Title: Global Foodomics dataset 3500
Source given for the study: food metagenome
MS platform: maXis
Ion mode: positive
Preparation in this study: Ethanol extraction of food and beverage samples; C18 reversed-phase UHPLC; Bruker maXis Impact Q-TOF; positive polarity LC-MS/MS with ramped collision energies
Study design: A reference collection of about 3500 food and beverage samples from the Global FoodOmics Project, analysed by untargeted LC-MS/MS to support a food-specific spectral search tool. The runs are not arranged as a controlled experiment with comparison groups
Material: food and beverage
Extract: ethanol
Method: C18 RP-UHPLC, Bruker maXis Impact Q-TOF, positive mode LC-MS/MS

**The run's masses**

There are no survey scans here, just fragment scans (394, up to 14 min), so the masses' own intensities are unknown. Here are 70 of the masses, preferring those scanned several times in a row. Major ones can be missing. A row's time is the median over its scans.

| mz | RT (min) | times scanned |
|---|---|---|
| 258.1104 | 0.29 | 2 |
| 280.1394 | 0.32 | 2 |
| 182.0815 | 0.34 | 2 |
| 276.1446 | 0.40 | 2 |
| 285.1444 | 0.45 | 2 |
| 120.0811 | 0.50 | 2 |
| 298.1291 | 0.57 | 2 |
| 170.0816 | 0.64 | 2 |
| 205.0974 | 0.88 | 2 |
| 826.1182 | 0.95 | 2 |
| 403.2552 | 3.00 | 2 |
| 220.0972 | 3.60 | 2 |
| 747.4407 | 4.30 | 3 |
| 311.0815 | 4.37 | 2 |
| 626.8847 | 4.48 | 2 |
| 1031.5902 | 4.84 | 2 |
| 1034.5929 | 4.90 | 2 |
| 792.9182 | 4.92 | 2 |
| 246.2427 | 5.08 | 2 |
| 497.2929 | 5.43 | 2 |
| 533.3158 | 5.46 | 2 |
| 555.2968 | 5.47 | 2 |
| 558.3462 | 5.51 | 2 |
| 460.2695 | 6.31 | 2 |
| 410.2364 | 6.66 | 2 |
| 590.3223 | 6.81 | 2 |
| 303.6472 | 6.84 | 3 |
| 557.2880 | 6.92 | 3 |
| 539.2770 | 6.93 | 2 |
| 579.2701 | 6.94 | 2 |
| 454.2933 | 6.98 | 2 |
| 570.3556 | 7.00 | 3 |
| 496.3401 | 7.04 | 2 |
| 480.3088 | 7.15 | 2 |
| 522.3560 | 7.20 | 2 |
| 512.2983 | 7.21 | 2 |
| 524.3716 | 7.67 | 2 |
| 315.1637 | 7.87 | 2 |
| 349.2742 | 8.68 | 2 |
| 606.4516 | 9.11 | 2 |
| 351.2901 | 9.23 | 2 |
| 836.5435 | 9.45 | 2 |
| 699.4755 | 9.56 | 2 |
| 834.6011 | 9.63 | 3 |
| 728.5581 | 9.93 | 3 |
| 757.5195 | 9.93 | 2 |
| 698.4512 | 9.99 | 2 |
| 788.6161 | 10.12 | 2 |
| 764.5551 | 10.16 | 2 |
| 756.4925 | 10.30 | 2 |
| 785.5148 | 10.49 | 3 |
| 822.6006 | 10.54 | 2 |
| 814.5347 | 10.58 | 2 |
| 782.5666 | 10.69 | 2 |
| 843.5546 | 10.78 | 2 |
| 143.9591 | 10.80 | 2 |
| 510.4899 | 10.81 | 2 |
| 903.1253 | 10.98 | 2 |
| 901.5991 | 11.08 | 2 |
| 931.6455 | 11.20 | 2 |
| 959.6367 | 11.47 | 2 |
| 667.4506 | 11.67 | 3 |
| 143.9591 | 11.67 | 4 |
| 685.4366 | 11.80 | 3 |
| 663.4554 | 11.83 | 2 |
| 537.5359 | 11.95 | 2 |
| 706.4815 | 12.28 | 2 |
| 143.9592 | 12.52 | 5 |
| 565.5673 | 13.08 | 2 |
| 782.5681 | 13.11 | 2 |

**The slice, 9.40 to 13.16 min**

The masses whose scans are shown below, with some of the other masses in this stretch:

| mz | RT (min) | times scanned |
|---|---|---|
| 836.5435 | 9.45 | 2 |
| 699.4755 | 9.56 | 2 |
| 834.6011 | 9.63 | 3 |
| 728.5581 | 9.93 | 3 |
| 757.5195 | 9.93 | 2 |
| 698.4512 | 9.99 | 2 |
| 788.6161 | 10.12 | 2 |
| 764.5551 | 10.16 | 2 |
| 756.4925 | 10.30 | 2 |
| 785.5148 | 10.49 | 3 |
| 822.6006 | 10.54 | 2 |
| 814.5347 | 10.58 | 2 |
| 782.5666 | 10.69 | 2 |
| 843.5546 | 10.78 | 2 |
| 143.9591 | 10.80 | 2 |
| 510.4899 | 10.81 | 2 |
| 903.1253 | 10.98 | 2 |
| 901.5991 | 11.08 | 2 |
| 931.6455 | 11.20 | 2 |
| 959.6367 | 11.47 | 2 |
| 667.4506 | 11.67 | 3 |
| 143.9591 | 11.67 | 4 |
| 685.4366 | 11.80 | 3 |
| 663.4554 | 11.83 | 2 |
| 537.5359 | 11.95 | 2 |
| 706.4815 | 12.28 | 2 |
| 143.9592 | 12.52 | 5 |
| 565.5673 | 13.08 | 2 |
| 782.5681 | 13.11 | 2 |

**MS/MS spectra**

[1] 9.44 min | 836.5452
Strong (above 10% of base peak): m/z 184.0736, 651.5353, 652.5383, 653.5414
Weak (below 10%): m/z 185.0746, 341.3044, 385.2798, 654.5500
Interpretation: phosphatidylserine; PS 40:6; C46H78NO10P; [M+H]+. Only the total of carbons and double bonds is known.
Assigned peaks: m/z 341.3044 C21H41O3+

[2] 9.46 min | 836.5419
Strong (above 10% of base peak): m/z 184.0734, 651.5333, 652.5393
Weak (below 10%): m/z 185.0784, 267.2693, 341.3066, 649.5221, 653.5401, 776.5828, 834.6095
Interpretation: Fragments are those of a phosphatidylserine. Mass fits PS 40:6, C46H78NO10P, as [M+H]+.
Assigned peaks: m/z 267.2693 C18H35O+ | m/z 341.3066 C21H41O3+ | m/z 649.5221 C43H69O4+

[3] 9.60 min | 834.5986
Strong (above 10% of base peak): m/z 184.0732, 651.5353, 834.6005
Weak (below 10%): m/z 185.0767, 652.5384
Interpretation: Level 3: PC 40:6 | C48H84NO8P | [M+H]+.
Assigned peaks: m/z 184.0732 C5H15NO4P+ | m/z 834.6005 C48H85NO8P+ (precursor)

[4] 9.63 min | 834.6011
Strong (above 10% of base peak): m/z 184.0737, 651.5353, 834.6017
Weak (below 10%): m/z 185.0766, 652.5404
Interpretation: Fragments are those of a phosphatidylcholine. Mass fits PC 40:6, C48H84NO8P, as [M+H]+.
Assigned peaks: m/z 184.0737 C5H15NO4P+ | m/z 834.6017 C48H85NO8P+ (precursor)

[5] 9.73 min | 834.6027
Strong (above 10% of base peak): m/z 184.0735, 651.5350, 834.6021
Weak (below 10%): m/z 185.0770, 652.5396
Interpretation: Level 3: PC 40:6 | C48H84NO8P | [M+H]+. Sum composition; the individual chains are not resolved.
Assigned peaks: m/z 184.0735 C5H15NO4P+ | m/z 834.6021 C48H85NO8P+ (precursor)

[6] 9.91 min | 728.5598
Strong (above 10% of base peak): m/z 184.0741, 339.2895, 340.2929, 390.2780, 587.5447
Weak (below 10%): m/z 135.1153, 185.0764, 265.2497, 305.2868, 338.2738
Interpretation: Composition C41H79NO7P+; not identified further. Class: Glycerophospholipids.
Assigned peaks: m/z 184.0741 C5H15NO4P+ | m/z 339.2895 C21H39O3+ | m/z 390.2780 C20H41NO4P+

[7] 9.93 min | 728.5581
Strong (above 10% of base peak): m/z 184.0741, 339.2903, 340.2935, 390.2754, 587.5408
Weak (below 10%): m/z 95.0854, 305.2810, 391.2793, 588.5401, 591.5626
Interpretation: Composition C41H79NO7P+; not identified further. Class: Glycerophospholipids.
Assigned peaks: m/z 95.0854 C7H11+ | m/z 184.0741 C5H15NO4P+ | m/z 339.2903 C21H39O3+ | m/z 587.5408 C39H71O3+

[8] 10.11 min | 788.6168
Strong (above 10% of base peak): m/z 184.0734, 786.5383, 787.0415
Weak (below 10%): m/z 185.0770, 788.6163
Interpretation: Fragments are those of a phosphatidylcholine. Mass fits PC 36:1, C44H86NO8P, as [M+H]+.
Assigned peaks: m/z 184.0734 C5H15NO4P+ | m/z 788.6163 C44H87NO8P+ (precursor)

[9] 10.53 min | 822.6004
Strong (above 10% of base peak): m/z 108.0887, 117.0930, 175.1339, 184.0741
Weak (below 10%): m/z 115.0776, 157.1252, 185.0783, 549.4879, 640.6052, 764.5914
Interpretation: Composition C47H85NO8P+; not identified further. Class: Glycerophospholipids.
Assigned peaks: m/z 175.1339 C9H19O3+ | m/z 184.0741 C5H15NO4P+ | m/z 549.4879 C35H65O4+ | m/z 640.6052 C43H78NO2+

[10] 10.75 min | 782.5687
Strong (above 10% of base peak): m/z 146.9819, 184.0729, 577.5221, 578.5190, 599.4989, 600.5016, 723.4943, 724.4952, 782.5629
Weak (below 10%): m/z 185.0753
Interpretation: Composition C42H82NNaO8P+; not identified further. Class: Glycerophospholipids.
Assigned peaks: m/z 146.9819 C2H5NaO4P+ | m/z 723.4943 C39H73NaO8P+ | m/z 782.5629 C42H82NNaO8P+ (precursor)

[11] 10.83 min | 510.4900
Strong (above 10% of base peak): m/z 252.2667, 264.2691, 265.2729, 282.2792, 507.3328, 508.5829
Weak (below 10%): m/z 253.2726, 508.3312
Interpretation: Lipid: Cer 18:1;O2/14:0 (C32H63NO3, [M+H]+). Double-bond positions are not determined.
Assigned peaks: m/z 264.2691 C18H34N+ | m/z 282.2792 C18H36NO+

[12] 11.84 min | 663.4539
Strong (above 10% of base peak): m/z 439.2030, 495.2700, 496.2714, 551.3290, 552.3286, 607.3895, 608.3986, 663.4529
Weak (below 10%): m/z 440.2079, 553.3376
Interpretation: [M+H]+ of Tris(2,4-di-tert-butylphenyl)phosphate (C42H63O4P); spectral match. c1(C(C)(C)C)ccc(OP(=O)(Oc2ccc(C(C)(C)C)cc2C(C)(C)C)Oc2ccc(C(C)(C)C)cc2C(C)(C)C)c(C(C)(C)C)c1 Stereochemistry is not determined.
Assigned peaks: m/z 439.2030 C26H32O4P+ | m/z 551.3290 C34H48O4P+ | m/z 607.3895 C38H56O4P+ | m/z 608.3986 C38H57O4P+• | m/z 663.4529 C42H64O4P+ (precursor)

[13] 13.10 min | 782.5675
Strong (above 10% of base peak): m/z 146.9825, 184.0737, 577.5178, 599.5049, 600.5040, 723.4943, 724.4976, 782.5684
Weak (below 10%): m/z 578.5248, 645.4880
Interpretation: Lipid PC 34:1 (C42H82NO8P, [M+Na]+); chains and positions are not fixed.
Assigned peaks: m/z 146.9825 C2H5NaO4P+ | m/z 599.5049 C39H67O4+ | m/z 723.4943 C39H73NaO8P+ | m/z 782.5684 C42H82NNaO8P+ (precursor)

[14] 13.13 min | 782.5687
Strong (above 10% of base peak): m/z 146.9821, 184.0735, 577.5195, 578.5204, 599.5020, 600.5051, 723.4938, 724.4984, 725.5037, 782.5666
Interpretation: Lipid PC 34:1 (C42H82NO8P, [M+Na]+); chains and positions are not fixed.
Assigned peaks: m/z 146.9821 C2H5NaO4P+ | m/z 723.4938 C39H73NaO8P+ | m/z 782.5666 C42H82NNaO8P+ (precursor)

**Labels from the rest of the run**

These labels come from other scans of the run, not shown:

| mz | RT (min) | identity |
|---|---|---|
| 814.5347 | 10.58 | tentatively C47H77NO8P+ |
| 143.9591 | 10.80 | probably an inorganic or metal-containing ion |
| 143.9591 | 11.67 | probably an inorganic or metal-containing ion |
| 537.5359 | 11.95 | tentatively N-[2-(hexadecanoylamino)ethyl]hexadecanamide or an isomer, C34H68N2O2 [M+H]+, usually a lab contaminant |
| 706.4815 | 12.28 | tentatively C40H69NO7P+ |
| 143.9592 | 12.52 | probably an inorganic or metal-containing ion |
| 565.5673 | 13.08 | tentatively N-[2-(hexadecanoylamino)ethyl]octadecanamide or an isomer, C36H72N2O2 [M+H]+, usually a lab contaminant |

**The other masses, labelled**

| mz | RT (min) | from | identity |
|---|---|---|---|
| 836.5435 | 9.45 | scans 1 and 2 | PS 40:6, C46H78NO10P [M+H]+ |
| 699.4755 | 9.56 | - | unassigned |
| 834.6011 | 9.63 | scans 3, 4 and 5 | PC 40:6, C48H84NO8P [M+H]+ |
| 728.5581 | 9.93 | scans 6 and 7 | C41H79NO7P+ |
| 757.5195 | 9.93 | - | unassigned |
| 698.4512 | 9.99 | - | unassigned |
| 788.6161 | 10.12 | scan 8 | PC 36:1, C44H86NO8P [M+H]+ |
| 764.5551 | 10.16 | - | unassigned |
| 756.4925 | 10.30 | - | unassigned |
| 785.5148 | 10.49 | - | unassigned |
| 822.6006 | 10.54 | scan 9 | C47H85NO8P+ |
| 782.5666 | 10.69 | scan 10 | C42H82NNaO8P+ |
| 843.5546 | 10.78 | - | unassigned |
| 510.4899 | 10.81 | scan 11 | Cer 18:1;O2/14:0, C32H63NO3 [M+H]+ |
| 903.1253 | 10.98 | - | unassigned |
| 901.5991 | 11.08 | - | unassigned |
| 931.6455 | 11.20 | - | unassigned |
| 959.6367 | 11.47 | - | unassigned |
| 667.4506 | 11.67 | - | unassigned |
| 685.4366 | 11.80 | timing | probably [M+Na]+ of the molecule that gives 663.4554 (putatively Tris(2,4-di-tert-butylphenyl)phosphate), usually a lab contaminant |
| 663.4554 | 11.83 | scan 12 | putatively Tris(2,4-di-tert-butylphenyl)phosphate, C42H63O4P [M+H]+, usually a lab contaminant |
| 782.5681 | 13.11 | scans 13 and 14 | PC 34:1, C42H82NO8P [M+Na]+ |

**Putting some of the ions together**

- At 11.83 min, 2 masses probably come from one molecule, putatively Tris(2,4-di-tert-butylphenyl)phosphate (C42H63O4P), usually a lab contaminant: 663.4554 [M+H]+ and 685.4366 [M+Na]+.